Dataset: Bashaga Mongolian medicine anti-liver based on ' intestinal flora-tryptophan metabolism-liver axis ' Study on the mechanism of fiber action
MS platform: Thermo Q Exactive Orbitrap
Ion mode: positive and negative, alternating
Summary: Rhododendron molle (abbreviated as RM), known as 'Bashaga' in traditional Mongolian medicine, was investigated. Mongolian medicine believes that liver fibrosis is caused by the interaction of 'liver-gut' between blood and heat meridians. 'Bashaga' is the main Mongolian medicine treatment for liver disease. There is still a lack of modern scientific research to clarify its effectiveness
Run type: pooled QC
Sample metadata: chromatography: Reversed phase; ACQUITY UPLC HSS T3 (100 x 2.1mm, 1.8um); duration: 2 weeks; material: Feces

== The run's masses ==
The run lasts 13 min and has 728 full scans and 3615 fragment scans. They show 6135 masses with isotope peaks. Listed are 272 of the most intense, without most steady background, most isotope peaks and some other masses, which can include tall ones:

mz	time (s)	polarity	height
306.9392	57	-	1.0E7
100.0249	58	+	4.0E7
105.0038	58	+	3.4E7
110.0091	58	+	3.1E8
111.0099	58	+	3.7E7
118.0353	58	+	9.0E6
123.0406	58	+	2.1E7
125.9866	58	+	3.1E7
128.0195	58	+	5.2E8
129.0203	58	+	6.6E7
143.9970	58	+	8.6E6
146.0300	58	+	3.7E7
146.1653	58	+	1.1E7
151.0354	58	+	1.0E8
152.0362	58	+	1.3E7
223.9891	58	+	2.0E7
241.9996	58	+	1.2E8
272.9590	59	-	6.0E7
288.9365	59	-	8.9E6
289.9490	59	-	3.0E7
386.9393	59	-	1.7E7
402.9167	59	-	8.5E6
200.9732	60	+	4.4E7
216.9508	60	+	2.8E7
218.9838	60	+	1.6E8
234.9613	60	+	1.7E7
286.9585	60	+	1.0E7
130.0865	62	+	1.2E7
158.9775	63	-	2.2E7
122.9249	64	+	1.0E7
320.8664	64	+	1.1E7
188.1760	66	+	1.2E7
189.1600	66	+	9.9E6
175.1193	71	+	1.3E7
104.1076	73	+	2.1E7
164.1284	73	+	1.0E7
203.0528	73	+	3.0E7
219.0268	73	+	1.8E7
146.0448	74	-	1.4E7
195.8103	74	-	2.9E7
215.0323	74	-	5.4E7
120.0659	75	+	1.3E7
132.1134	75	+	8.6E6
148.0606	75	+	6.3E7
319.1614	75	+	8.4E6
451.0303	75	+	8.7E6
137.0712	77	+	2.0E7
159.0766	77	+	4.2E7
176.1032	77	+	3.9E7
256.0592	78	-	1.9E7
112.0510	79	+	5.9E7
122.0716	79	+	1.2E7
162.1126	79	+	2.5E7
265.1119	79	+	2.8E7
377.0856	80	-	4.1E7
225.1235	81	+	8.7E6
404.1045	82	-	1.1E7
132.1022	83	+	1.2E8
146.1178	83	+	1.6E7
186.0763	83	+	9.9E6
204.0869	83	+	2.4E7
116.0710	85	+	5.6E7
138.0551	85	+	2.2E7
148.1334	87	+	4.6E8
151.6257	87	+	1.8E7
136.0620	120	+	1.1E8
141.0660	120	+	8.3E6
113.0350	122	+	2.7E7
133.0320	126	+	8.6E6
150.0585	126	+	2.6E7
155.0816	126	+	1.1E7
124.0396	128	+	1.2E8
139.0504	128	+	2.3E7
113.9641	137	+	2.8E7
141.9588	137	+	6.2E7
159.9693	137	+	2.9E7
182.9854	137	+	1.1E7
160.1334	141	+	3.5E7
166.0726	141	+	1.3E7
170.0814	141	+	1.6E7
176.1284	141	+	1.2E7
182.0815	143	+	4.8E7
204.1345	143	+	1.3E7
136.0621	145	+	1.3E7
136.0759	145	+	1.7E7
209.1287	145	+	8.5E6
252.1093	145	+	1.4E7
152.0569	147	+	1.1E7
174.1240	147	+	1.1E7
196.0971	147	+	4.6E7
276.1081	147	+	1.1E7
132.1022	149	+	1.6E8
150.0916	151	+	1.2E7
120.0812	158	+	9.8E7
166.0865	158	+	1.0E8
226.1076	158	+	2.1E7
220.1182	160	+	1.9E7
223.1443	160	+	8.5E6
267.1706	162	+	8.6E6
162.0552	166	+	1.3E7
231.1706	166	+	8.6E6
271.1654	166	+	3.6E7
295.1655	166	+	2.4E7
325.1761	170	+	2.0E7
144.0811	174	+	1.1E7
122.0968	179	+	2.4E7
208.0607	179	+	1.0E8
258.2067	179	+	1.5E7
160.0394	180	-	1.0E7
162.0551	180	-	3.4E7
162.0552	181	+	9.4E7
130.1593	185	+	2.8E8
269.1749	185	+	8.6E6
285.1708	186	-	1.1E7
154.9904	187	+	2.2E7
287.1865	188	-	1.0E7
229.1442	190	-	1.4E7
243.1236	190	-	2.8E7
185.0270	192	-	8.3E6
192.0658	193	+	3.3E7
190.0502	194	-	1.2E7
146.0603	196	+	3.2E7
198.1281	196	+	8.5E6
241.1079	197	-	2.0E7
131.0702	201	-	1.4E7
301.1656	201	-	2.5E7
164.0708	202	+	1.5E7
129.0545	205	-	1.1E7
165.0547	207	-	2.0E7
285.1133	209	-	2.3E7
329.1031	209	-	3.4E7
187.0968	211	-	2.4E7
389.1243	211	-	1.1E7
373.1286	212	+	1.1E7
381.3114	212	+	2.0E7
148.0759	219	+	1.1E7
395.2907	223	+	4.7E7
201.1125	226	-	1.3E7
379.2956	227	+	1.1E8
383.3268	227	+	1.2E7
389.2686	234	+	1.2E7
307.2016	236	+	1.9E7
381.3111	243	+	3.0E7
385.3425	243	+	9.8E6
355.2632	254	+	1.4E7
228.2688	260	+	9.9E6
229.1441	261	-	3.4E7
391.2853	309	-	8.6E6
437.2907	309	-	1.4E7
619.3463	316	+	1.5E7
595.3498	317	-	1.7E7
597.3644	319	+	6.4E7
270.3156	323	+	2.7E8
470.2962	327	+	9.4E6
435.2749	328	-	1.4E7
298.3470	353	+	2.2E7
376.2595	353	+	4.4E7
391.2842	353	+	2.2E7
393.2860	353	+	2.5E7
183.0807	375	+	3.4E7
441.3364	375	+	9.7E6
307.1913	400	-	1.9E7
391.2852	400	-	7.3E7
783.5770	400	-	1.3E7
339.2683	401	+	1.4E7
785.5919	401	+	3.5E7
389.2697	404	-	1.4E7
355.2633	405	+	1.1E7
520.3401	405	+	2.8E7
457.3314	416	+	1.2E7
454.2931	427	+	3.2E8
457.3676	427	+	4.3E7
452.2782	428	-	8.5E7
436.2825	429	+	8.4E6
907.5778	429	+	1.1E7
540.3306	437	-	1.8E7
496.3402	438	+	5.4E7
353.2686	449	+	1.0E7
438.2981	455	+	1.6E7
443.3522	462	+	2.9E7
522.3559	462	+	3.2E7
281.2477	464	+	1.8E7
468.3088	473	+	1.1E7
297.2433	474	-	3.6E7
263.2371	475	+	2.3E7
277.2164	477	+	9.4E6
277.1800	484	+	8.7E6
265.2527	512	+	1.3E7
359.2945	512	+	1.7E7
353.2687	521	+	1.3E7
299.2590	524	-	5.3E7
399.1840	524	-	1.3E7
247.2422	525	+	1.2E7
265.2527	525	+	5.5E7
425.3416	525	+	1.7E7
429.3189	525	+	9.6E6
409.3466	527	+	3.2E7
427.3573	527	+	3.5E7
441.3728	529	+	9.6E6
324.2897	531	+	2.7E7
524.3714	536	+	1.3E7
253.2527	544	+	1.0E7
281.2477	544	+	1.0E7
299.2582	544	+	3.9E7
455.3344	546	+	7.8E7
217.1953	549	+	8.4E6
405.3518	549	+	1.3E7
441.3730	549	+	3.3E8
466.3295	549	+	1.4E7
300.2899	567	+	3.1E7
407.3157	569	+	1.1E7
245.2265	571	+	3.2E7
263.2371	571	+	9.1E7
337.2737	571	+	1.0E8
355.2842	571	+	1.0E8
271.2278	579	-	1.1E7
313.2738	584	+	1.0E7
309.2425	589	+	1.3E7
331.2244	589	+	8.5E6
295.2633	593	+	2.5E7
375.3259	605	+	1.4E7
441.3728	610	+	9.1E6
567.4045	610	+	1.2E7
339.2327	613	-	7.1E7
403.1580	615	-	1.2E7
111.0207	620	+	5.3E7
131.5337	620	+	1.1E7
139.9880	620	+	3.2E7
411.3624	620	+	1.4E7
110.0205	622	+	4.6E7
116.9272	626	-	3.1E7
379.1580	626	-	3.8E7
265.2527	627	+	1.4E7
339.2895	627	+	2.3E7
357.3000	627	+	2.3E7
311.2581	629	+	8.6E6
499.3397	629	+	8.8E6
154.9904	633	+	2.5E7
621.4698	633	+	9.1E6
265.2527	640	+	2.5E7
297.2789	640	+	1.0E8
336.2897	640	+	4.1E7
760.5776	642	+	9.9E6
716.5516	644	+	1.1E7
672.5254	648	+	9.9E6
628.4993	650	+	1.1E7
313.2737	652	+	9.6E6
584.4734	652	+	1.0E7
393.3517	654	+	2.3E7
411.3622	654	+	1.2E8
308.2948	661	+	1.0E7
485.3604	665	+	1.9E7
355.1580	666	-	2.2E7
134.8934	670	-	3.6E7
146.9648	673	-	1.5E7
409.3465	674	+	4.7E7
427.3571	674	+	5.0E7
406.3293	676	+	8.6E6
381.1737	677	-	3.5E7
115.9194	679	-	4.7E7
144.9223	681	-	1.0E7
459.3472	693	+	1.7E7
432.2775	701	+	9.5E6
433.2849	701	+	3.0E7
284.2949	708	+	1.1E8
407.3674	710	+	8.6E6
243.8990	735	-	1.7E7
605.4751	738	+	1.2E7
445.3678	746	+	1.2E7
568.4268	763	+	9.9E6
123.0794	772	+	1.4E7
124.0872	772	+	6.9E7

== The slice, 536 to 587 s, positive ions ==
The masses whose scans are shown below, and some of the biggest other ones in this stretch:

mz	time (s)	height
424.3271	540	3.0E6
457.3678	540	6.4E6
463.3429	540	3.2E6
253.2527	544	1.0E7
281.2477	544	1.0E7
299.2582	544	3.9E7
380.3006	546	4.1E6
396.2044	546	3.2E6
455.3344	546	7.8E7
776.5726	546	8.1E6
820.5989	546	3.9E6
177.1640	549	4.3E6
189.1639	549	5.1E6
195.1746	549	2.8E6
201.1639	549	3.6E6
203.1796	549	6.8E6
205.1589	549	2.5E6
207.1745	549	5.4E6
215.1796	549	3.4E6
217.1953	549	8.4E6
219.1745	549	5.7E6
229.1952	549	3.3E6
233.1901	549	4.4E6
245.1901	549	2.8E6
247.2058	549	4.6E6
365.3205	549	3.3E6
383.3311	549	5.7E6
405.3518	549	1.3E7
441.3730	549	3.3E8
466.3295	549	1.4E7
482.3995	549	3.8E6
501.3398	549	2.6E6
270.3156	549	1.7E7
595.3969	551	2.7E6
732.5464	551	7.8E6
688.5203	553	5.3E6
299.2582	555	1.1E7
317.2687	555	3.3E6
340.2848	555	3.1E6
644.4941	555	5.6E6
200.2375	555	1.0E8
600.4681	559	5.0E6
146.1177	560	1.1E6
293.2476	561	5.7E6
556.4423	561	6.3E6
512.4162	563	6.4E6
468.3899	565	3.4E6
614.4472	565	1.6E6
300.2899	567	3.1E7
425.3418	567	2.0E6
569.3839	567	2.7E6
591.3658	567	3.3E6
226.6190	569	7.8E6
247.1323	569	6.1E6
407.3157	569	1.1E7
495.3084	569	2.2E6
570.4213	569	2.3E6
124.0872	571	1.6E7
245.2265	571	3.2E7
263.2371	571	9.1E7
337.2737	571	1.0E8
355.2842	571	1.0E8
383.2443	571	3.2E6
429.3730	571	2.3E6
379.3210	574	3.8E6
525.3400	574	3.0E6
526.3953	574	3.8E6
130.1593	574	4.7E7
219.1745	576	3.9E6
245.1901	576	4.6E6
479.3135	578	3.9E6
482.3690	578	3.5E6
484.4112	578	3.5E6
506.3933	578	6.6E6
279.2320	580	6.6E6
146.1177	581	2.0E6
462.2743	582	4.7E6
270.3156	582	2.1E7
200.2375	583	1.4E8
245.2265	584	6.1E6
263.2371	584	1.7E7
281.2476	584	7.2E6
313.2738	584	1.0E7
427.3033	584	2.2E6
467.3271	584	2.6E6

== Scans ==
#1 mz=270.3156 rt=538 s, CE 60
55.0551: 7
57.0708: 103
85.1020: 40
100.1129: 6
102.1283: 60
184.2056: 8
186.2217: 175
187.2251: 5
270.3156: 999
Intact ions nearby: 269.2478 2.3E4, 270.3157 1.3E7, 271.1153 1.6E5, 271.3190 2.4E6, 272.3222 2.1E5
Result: The ion is C18H40N+. Likely class: Organonitrogen compounds.
Assigned peaks:
- 55.0551 C4H7+
- 57.0708 C4H9+
- 85.1020 C6H13+
- 102.1283 C6H16N+
- 186.2217 C12H28N+ (loss of C6H12)
- 270.3156 C18H40N+ precursor

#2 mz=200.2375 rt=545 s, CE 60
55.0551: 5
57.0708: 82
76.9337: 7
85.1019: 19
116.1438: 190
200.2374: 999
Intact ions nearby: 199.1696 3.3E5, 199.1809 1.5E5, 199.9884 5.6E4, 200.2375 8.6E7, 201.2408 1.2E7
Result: The ion is C13H30N+. Likely class: Organonitrogen compounds.
Assigned peaks:
- 57.0708 C4H9+
- 85.1019 C6H13+
- 116.1438 C7H18N+ (loss of C6H12)
- 200.2374 C13H30N+ precursor

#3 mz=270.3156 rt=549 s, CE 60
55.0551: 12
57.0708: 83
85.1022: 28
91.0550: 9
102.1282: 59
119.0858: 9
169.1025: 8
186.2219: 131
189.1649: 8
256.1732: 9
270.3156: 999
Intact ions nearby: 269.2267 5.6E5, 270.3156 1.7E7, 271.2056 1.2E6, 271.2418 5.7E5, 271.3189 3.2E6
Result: The ion is C18H40N+. Likely class: Organonitrogen compounds.
Assigned peaks:
- 55.0551 C4H7+
- 57.0708 C4H9+
- 85.1022 C6H13+
- 102.1282 C6H16N+
- 186.2219 C12H28N+ (loss of C6H12)
- 270.3156 C18H40N+ precursor

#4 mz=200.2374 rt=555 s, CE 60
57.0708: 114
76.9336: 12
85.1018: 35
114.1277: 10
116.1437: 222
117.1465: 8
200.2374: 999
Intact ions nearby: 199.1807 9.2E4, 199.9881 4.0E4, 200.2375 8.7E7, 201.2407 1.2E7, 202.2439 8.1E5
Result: The ion is C13H30N+. Likely class: Organonitrogen compounds.
Assigned peaks:
- 57.0708 C4H9+
- 85.1018 C6H13+
- 114.1277 C7H16N+ (loss of C6H14)
- 116.1437 C7H18N+ (loss of C6H12)
- 200.2374 C13H30N+ precursor

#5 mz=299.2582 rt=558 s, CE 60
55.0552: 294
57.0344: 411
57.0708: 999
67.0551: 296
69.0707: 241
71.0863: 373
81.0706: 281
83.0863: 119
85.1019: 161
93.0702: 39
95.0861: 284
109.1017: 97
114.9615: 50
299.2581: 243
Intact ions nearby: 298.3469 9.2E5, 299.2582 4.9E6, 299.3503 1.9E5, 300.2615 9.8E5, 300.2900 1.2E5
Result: The ion is C18H35O3+.
Assigned peaks:
- 55.0552 C4H7+
- 57.0344 C3H5O+
- 57.0708 C4H9+
- 67.0551 C5H7+
- 69.0707 C5H9+
- 71.0863 C5H11+
- 81.0706 C6H9+
- 83.0863 C6H11+
- 85.1019 C6H13+
- 95.0861 C7H11+
- 109.1017 C8H13+
- 299.2581 C18H35O3+ precursor

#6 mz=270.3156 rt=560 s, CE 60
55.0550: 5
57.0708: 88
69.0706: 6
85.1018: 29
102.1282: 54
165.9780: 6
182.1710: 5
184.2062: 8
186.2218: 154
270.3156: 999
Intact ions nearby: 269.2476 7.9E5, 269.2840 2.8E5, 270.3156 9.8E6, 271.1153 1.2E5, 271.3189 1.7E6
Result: The ion is C18H40N+. Likely class: Organonitrogen compounds.
Assigned peaks:
- 57.0708 C4H9+
- 85.1018 C6H13+
- 102.1282 C6H16N+
- 184.2062 C12H26N+ (loss of C6H14)
- 186.2218 C12H28N+ (loss of C6H12)
- 270.3156 C18H40N+ precursor

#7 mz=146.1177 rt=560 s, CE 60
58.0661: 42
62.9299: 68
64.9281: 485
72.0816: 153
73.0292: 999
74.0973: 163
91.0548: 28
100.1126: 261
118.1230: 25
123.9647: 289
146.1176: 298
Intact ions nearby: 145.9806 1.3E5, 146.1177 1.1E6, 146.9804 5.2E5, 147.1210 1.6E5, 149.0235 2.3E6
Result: The ion is C7H16NO2+.
Assigned peaks:
- 58.0661 C3H8N+ (loss of C4H8O2)
- 72.0816 C4H10N+ (loss of C3H6O2)
- 73.0292 C3H5O2+ (loss of C4H11N)
- 74.0973 C4H12N+ (loss of C3H4O2)
- 100.1126 C6H14N+ (loss of CH2O2)
- 146.1176 C7H16NO2+ precursor

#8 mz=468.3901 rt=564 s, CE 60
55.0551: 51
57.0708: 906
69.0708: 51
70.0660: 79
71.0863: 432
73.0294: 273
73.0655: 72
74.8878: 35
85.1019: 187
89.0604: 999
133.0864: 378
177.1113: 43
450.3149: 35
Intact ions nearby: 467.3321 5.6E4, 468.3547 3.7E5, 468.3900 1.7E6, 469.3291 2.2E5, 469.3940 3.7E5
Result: [M+NH4]+ of C24H50O7; a weak lead is Hexaethylene glycol monododecyl ether, CCCCCCCCCCCCOCCOCCOCCOCCOCCOCCO or something close to it. Likely class: Organooxygen compounds.
Assigned peaks:
- 55.0551 C4H7+
- 57.0708 C4H9+
- 69.0708 C5H9+
- 71.0863 C5H11+
- 73.0294 C3H5O2+
- 73.0655 C4H9O+
- 85.1019 C6H13+

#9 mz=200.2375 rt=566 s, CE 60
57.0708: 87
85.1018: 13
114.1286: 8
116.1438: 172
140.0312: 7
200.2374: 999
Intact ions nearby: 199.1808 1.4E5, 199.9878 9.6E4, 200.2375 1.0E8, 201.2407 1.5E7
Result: The ion is C13H30N+. Likely class: Organonitrogen compounds.
Assigned peaks:
- 57.0708 C4H9+
- 85.1018 C6H13+
- 114.1286 C7H16N+ (loss of C6H14)
- 116.1438 C7H18N+ (loss of C6H12)
- 200.2374 C13H30N+ precursor

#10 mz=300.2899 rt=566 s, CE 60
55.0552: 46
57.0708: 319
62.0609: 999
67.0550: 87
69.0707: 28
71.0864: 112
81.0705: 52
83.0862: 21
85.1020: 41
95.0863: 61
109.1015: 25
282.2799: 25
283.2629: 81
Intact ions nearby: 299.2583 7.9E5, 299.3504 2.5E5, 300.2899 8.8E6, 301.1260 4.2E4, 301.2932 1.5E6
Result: [M+H]+ of C18H37NO2; probably Palmitoylethanolamide, CCCCCCCCCCCCCCCC(=O)NCCO or a near isomer. Likely class: Organonitrogen compounds.
Assigned peaks:
- 55.0552 C4H7+
- 57.0708 C4H9+
- 62.0609 C2H8NO+
- 67.0550 C5H7+
- 71.0864 C5H11+
- 81.0705 C6H9+
- 85.1020 C6H13+
- 95.0863 C7H11+

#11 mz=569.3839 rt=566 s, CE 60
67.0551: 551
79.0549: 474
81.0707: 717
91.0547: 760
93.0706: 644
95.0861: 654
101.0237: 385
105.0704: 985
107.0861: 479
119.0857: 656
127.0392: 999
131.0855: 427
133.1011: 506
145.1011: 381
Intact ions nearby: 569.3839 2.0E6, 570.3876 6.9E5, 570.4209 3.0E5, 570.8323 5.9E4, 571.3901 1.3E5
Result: Best ion formula, uncertain: C35H53O6+.
Assigned peaks:
- 67.0551 C5H7+
- 79.0549 C6H7+
- 81.0707 C6H9+
- 91.0547 C7H7+
- 93.0706 C7H9+
- 95.0861 C7H11+
- 101.0237 C4H5O3+
- 105.0704 C8H9+
- 107.0861 C8H11+
- 119.0857 C9H11+
- 127.0392 C6H7O3+
- 131.0855 C10H11+
- 133.1011 C10H13+
- 145.1011 C11H13+

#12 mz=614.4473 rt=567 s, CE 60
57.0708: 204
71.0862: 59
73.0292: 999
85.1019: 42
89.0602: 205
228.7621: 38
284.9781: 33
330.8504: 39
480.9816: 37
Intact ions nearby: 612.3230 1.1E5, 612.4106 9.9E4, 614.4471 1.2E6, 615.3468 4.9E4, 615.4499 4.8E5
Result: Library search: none. Ranked ion formulas (unconfirmed): C30H64NO11+, score 0.39. Fragments with one fitting formula: 89.0602 C4H9O2+, 73.0292 C3H5O2+, 71.0862 C5H11+.

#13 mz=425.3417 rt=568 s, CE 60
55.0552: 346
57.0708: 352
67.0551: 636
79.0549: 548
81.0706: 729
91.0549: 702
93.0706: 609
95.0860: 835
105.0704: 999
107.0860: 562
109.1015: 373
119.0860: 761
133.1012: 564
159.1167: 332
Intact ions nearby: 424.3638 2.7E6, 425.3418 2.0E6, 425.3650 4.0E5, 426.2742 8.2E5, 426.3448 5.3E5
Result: The ion is C29H45O2+.
Assigned peaks:
- 55.0552 C4H7+
- 57.0708 C4H9+
- 67.0551 C5H7+
- 79.0549 C6H7+
- 81.0706 C6H9+
- 91.0549 C7H7+
- 93.0706 C7H9+
- 95.0860 C7H11+
- 105.0704 C8H9+
- 107.0860 C8H11+
- 109.1015 C8H13+
- 119.0860 C9H11+
- 133.1012 C10H13+
- 159.1167 C12H15+

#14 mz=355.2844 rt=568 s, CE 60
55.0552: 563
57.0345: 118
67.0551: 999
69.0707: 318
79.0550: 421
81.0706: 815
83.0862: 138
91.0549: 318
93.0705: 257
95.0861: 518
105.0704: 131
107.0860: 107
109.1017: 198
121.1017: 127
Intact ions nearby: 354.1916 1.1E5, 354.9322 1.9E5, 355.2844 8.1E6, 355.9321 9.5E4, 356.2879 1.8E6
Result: C21H39O4+; most likely C21H38O4 as [M+H]+. No structure assigned.
Assigned peaks:
- 55.0552 C4H7+
- 57.0345 C3H5O+
- 67.0551 C5H7+
- 69.0707 C5H9+
- 79.0550 C6H7+
- 81.0706 C6H9+
- 83.0862 C6H11+
- 91.0549 C7H7+
- 93.0705 C7H9+
- 95.0861 C7H11+
- 105.0704 C8H9+
- 107.0860 C8H11+
- 109.1017 C8H13+
- 121.1017 C9H13+

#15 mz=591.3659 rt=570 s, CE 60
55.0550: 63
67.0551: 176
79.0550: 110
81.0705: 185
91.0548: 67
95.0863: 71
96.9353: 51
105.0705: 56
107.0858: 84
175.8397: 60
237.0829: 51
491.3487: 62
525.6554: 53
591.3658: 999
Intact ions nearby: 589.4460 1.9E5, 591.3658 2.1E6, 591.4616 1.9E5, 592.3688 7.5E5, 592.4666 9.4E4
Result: Best ion formula, uncertain: C35H52NaO6+. Another ion of the same compound would help confirm this.
Assigned peaks:
- 55.0550 C4H7+
- 67.0551 C5H7+
- 79.0550 C6H7+
- 81.0705 C6H9+
- 91.0548 C7H7+
- 95.0863 C7H11+
- 105.0705 C8H9+
- 107.0858 C8H11+
- 591.3658 C35H52NaO6+ precursor

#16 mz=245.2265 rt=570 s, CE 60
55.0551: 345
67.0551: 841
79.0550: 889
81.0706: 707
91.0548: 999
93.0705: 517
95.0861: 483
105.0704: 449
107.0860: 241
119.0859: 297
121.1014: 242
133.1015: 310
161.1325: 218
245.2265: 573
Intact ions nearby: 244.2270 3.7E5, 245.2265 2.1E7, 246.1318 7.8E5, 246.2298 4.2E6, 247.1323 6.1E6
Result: The ion is C18H29+. May be an in-source fragment.
Assigned peaks:
- 55.0551 C4H7+
- 67.0551 C5H7+
- 79.0550 C6H7+
- 81.0706 C6H9+
- 91.0548 C7H7+
- 93.0705 C7H9+
- 95.0861 C7H11+
- 105.0704 C8H9+
- 107.0860 C8H11+
- 119.0859 C9H11+
- 121.1014 C9H13+
- 133.1015 C10H13+
- 161.1325 C12H17+ (loss of C6H12)
- 245.2265 C18H29+ precursor

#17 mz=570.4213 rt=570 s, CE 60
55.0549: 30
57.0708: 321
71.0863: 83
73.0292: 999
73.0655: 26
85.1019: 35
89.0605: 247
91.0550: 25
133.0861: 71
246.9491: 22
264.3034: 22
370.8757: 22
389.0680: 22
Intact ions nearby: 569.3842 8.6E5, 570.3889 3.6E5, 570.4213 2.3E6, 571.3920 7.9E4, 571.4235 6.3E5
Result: C28H60NO10+; most likely C28H56O10 as [M+NH4]+. No structure assigned.
Candidates for C28H56O10 [M+NH4]+, with the chance of each:
- CCCCCCCCCCCC(=O)OCCOCCOCCOCCOCCOCCOCCOCCO, p=0.25
- other, p=0.75
Assigned peaks:
- 57.0708 C4H9+
- 71.0863 C5H11+
- 73.0292 C3H5O2+
- 89.0605 C4H9O2+
- 133.0861 C6H13O3+

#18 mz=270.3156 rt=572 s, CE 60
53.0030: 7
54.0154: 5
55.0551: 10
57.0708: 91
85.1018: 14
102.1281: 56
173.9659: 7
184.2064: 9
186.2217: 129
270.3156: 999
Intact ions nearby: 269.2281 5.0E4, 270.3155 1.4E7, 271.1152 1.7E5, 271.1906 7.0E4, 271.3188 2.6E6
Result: The ion is C18H40N+. Likely class: Organonitrogen compounds.
Assigned peaks:
- 55.0551 C4H7+
- 57.0708 C4H9+
- 85.1018 C6H13+
- 102.1281 C6H16N+
- 184.2064 C12H26N+ (loss of C6H14)
- 186.2217 C12H28N+ (loss of C6H12)
- 270.3156 C18H40N+ precursor

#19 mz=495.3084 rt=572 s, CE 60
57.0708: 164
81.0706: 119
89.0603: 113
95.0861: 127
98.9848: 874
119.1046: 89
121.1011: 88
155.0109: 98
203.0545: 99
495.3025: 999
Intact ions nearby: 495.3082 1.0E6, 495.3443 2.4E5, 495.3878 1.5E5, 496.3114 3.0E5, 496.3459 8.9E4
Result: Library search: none. Ranked ion formulas (unconfirmed): C29H44NaO5+, score 0.12. Fragments with one fitting formula: 95.0861 C7H11+, 89.0603 C4H9O2+, 81.0706 C6H9+.

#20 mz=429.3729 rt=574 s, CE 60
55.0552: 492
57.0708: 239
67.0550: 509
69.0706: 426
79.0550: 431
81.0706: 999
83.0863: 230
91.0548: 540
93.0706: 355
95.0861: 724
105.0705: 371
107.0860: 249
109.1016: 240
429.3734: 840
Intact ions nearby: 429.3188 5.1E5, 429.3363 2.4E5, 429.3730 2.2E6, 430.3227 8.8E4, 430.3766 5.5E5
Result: C29H49O2+; most likely C29H48O2 as [M+H]+. No structure assigned. Likely class: Steroids and steroid derivatives.
Candidates for C29H48O2 [M+H]+, with the chance of each:
- CCC(CCC(C)C1CCC2C3C(=O)C=C4CC(O)CCC4(C)C3CCC12C)C(C)C, p=0.12
- CCC(CCC(C)C1CCC2C3C(C=O)=C4CC(O)CCC4(C)C3CCC12C)C(C)C, p=0.08
- other, p=0.80
Assigned peaks:
- 55.0552 C4H7+
- 57.0708 C4H9+
- 67.0550 C5H7+
- 69.0706 C5H9+
- 79.0550 C6H7+
- 81.0706 C6H9+
- 83.0863 C6H11+
- 91.0548 C7H7+
- 93.0706 C7H9+
- 95.0861 C7H11+
- 105.0705 C8H9+
- 107.0860 C8H11+
- 109.1016 C8H13+
- 429.3734 C29H49O2+ precursor

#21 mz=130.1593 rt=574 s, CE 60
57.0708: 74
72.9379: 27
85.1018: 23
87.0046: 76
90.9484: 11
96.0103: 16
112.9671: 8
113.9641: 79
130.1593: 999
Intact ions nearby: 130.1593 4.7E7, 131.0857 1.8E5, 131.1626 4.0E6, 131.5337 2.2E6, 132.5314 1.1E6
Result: Best ion formula, uncertain: C8H20N+.

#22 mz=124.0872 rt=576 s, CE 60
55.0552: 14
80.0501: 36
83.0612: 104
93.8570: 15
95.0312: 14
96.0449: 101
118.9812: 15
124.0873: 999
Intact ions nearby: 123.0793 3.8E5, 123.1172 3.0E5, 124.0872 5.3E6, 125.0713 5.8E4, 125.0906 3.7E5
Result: The ion is C6H10N3+. A better scan would help confirm this.
Assigned peaks:
- 55.0552 C4H7+ (loss of C2H3N3)
- 80.0501 C5H6N+ (loss of CH4N2)
- 83.0612 C4H7N2+ (loss of C2H3N)
- 124.0873 C6H10N3+ precursor

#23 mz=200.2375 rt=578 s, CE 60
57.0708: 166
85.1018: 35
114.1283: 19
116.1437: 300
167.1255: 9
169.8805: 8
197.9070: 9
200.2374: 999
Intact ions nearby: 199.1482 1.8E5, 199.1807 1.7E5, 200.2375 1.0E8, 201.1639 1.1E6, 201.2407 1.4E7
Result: The ion is C13H30N+. Likely class: Organonitrogen compounds.
Assigned peaks:
- 57.0708 C4H9+
- 85.1018 C6H13+
- 114.1283 C7H16N+ (loss of C6H14)
- 116.1437 C7H18N+ (loss of C6H12)
- 200.2374 C13H30N+ precursor

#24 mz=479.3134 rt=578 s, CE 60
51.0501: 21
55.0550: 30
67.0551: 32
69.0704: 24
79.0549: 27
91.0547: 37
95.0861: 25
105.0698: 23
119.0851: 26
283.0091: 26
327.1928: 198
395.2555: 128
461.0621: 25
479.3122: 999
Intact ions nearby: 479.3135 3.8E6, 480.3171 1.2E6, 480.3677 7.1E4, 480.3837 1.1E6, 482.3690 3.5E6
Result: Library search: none. Formula: undetermined. Fragments with one fitting formula: 95.0861 C7H11+, 91.0547 C7H7+, 79.0549 C6H7+, 69.0704 C5H9+.

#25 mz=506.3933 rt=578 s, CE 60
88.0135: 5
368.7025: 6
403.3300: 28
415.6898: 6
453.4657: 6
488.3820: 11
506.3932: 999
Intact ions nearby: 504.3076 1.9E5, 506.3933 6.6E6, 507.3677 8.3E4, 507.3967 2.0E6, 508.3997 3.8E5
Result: Best ion formula, uncertain: C27H53N3NaO4+. A better scan would help confirm this.

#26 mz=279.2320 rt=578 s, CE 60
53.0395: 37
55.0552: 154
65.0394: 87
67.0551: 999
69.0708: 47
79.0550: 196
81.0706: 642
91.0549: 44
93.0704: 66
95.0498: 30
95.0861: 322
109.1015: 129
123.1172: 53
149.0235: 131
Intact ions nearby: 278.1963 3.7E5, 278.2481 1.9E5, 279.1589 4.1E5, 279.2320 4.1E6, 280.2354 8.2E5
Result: The ion is C18H31O2+. Likely class: Fatty Acyls.
Assigned peaks:
- 55.0552 C4H7+
- 65.0394 C5H5+
- 67.0551 C5H7+
- 69.0708 C5H9+
- 79.0550 C6H7+
- 81.0706 C6H9+
- 91.0549 C7H7+
- 93.0704 C7H9+
- 95.0861 C7H11+
- 109.1015 C8H13+
- 123.1172 C9H15+

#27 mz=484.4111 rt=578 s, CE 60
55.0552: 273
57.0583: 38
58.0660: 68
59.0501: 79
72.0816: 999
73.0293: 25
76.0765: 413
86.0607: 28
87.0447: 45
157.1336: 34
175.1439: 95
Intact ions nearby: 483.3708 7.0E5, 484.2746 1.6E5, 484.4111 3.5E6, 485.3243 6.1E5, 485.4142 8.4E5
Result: Best ion formula, uncertain: C27H54N3O4+. Another ion of the same compound would help confirm this.
Assigned peaks:
- 55.0552 C4H7+
- 58.0660 C3H8N+
- 59.0501 C3H7O+
- 72.0816 C4H10N+
- 76.0765 C3H10NO+
- 87.0447 C4H7O2+

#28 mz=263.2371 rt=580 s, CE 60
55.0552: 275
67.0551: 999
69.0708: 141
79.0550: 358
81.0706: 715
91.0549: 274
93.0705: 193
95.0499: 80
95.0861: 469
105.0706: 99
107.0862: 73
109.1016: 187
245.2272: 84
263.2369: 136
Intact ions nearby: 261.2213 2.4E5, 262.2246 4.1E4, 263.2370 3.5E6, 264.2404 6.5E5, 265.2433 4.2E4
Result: The ion is C18H31O+. Likely class: Fatty Acyls. May be an in-source fragment.
Assigned peaks:
- 55.0552 C4H7+
- 67.0551 C5H7+
- 69.0708 C5H9+
- 79.0550 C6H7+
- 81.0706 C6H9+
- 91.0549 C7H7+
- 93.0705 C7H9+
- 95.0499 C6H7O+
- 95.0861 C7H11+
- 105.0706 C8H9+
- 107.0862 C8H11+
- 109.1016 C8H13+
- 245.2272 C18H29+ (loss of H2O)
- 263.2369 C18H31O+ precursor

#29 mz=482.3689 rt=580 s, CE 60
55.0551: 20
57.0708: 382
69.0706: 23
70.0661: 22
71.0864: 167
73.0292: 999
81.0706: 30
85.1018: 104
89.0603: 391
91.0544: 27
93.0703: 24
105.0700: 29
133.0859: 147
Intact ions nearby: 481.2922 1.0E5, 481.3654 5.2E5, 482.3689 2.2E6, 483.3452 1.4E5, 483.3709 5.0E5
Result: Best ion formula, uncertain: C24H52NO8+.
Assigned peaks:
- 57.0708 C4H9+
- 71.0864 C5H11+
- 73.0292 C3H5O2+
- 85.1018 C6H13+
- 89.0603 C4H9O2+
- 133.0859 C6H13O3+

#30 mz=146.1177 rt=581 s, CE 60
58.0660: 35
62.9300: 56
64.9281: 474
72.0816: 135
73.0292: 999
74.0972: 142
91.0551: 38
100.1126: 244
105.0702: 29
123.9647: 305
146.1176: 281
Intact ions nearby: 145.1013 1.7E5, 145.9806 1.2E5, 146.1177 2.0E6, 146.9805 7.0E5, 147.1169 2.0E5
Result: The ion is C7H16NO2+.
Assigned peaks:
- 72.0816 C4H10N+ (loss of C3H6O2)
- 73.0292 C3H5O2+ (loss of C4H11N)
- 74.0972 C4H12N+ (loss of C3H4O2)
- 100.1126 C6H14N+ (loss of CH2O2)
- 146.1176 C7H16NO2+ precursor

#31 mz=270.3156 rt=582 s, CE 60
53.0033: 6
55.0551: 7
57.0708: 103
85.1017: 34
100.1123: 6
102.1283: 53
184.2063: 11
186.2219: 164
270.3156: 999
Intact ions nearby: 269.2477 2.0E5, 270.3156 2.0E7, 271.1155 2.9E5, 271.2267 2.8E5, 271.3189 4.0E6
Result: The ion is C18H40N+. Likely class: Organonitrogen compounds.
Assigned peaks:
- 55.0551 C4H7+
- 57.0708 C4H9+
- 85.1017 C6H13+
- 102.1283 C6H16N+
- 184.2063 C12H26N+ (loss of C6H14)
- 186.2219 C12H28N+ (loss of C6H12)
- 270.3156 C18H40N+ precursor

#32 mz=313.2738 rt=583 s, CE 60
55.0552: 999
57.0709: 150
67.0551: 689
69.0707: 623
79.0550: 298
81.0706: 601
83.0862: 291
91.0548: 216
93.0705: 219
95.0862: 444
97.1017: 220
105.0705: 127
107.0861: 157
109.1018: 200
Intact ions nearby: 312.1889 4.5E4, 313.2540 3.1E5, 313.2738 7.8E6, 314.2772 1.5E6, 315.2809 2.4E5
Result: Tentatively the lipid FA 18:1;O methyl ester (C19H36O3, [M+H]+).
Assigned peaks:
- 55.0552 C4H7+
- 57.0709 C4H9+
- 67.0551 C5H7+
- 69.0707 C5H9+
- 79.0550 C6H7+
- 81.0706 C6H9+
- 83.0862 C6H11+
- 91.0548 C7H7+
- 93.0705 C7H9+
- 95.0862 C7H11+
- 97.1017 C7H13+
- 105.0705 C8H9+
- 107.0861 C8H11+
- 109.1018 C8H13+

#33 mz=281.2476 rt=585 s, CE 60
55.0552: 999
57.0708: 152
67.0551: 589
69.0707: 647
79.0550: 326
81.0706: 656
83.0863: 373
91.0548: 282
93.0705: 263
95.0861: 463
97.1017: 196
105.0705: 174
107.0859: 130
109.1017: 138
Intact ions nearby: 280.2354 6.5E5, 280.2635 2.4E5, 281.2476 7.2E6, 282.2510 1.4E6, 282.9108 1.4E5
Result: The ion is C18H33O2+. Likely class: Fatty Acyls.
Assigned peaks:
- 55.0552 C4H7+
- 57.0708 C4H9+
- 67.0551 C5H7+
- 69.0707 C5H9+
- 79.0550 C6H7+
- 81.0706 C6H9+
- 83.0863 C6H11+
- 91.0548 C7H7+
- 93.0705 C7H9+
- 95.0861 C7H11+
- 97.1017 C7H13+
- 105.0705 C8H9+
- 107.0859 C8H11+
- 109.1017 C8H13+

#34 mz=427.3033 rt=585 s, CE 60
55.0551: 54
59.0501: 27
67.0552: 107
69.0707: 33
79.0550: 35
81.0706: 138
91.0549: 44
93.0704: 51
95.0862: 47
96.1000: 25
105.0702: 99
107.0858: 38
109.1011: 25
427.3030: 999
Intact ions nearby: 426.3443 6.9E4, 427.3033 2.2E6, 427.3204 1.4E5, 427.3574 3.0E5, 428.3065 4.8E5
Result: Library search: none. Formula: undetermined. Fragments with one fitting formula: 107.0858 C8H11+, 105.0702 C8H9+, 95.0862 C7H11+, 93.0704 C7H9+, 91.0549 C7H7+, 81.0706 C6H9+, 79.0550 C6H7+, 69.0707 C5H9+.

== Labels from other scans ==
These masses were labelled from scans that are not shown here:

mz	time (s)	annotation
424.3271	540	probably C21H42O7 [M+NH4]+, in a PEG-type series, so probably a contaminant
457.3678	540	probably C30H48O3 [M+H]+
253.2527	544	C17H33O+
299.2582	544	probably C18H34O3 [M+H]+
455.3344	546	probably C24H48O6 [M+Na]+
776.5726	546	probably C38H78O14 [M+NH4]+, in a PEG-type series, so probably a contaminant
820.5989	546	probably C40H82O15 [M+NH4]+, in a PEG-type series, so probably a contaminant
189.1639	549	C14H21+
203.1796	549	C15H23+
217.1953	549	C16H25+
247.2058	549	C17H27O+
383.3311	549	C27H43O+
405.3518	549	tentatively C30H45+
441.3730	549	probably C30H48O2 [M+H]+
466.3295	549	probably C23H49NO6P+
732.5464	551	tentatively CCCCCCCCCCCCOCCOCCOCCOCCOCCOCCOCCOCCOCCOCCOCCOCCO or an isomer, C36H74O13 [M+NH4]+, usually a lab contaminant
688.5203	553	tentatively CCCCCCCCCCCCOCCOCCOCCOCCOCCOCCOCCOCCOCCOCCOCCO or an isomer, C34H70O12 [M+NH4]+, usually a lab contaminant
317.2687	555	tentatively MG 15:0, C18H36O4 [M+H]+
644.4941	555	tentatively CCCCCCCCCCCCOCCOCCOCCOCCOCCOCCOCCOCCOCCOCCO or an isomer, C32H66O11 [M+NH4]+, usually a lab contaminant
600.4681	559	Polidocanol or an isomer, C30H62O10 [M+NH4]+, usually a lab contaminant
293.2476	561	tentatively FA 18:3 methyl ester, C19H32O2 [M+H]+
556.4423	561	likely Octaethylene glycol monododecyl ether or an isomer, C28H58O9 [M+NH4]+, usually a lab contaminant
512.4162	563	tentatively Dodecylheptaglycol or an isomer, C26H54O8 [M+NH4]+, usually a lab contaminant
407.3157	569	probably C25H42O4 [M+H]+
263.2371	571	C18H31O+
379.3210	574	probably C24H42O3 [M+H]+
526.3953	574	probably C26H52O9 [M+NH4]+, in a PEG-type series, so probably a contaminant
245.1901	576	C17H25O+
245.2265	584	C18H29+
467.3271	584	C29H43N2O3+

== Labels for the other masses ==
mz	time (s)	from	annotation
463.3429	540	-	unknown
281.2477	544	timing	probably [M+H-H2O]+ of the molecule that gives 299.2582 (C18H34O3)
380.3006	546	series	probably an ethoxylated polymer, in a series with steps of C2H4O
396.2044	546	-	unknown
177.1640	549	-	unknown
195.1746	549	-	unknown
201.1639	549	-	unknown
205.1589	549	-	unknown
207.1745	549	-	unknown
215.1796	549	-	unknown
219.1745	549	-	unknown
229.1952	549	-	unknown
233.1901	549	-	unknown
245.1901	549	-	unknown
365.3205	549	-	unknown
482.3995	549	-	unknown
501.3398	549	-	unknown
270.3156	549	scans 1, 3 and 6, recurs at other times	C18H40N+ (perhaps background, or a peak's tail)
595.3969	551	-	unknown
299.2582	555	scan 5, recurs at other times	C18H35O3+ (perhaps background, or a peak's tail)
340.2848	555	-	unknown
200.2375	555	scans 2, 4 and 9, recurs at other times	C13H30N+ (perhaps background, or a peak's tail)
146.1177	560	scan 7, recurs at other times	C7H16NO2+ (perhaps background, or a peak's tail)
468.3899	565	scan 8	tentatively Hexaethylene glycol monododecyl ether or an isomer, C24H50O7 [M+NH4]+, usually a lab contaminant
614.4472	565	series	probably an ethoxylated polymer, in a series with steps of C2H4O
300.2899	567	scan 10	likely Palmitoylethanolamide or an isomer, C18H37NO2 [M+H]+
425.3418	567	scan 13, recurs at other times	C29H45O2+ (perhaps background, or a peak's tail)
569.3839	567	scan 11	tentatively C35H53O6+
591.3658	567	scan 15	tentatively C35H52NaO6+
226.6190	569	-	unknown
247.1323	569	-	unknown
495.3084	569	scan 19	unknown
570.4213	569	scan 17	probably C28H56O10 [M+NH4]+, in a PEG-type series, so probably a contaminant
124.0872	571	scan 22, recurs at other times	probably C6H10N3+ (perhaps background, or a peak's tail)
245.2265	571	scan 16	C18H29+
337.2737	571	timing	probably [M+H-H2O]+ of the molecule that gives 355.2842 (C21H38O4)
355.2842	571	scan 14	probably C21H38O4 [M+H]+
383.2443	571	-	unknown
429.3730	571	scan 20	probably C29H48O2 [M+H]+
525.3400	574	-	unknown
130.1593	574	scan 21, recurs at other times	tentatively C8H20N+ (perhaps background, or a peak's tail)
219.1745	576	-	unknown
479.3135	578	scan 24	unknown
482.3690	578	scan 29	tentatively C24H52NO8+, in a PEG-type series, so probably a contaminant
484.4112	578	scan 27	tentatively C27H54N3O4+
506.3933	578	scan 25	tentatively C27H53N3NaO4+
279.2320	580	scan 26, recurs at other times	C18H31O2+ (perhaps background, or a peak's tail)
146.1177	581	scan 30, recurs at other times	C7H16NO2+ (perhaps background, or a peak's tail)
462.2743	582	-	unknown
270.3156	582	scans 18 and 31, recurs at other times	C18H40N+ (perhaps background, or a peak's tail)
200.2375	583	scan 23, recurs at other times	C13H30N+ (perhaps background, or a peak's tail)
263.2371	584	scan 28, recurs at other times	C18H31O+ (perhaps background, or a peak's tail)
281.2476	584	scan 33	C18H33O2+
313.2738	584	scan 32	tentatively FA 18:1;O methyl ester, C19H36O3 [M+H]+
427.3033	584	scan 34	unknown

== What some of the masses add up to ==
- At 544 s, 2 masses probably come from one molecule, C18H34O3: 299.2582 [M+H]+ and 281.2477 [M+H-H2O]+.
- At 571 s, 2 masses probably come from one molecule, C21H38O4: 355.2842 [M+H]+ and 337.2737 [M+H-H2O]+.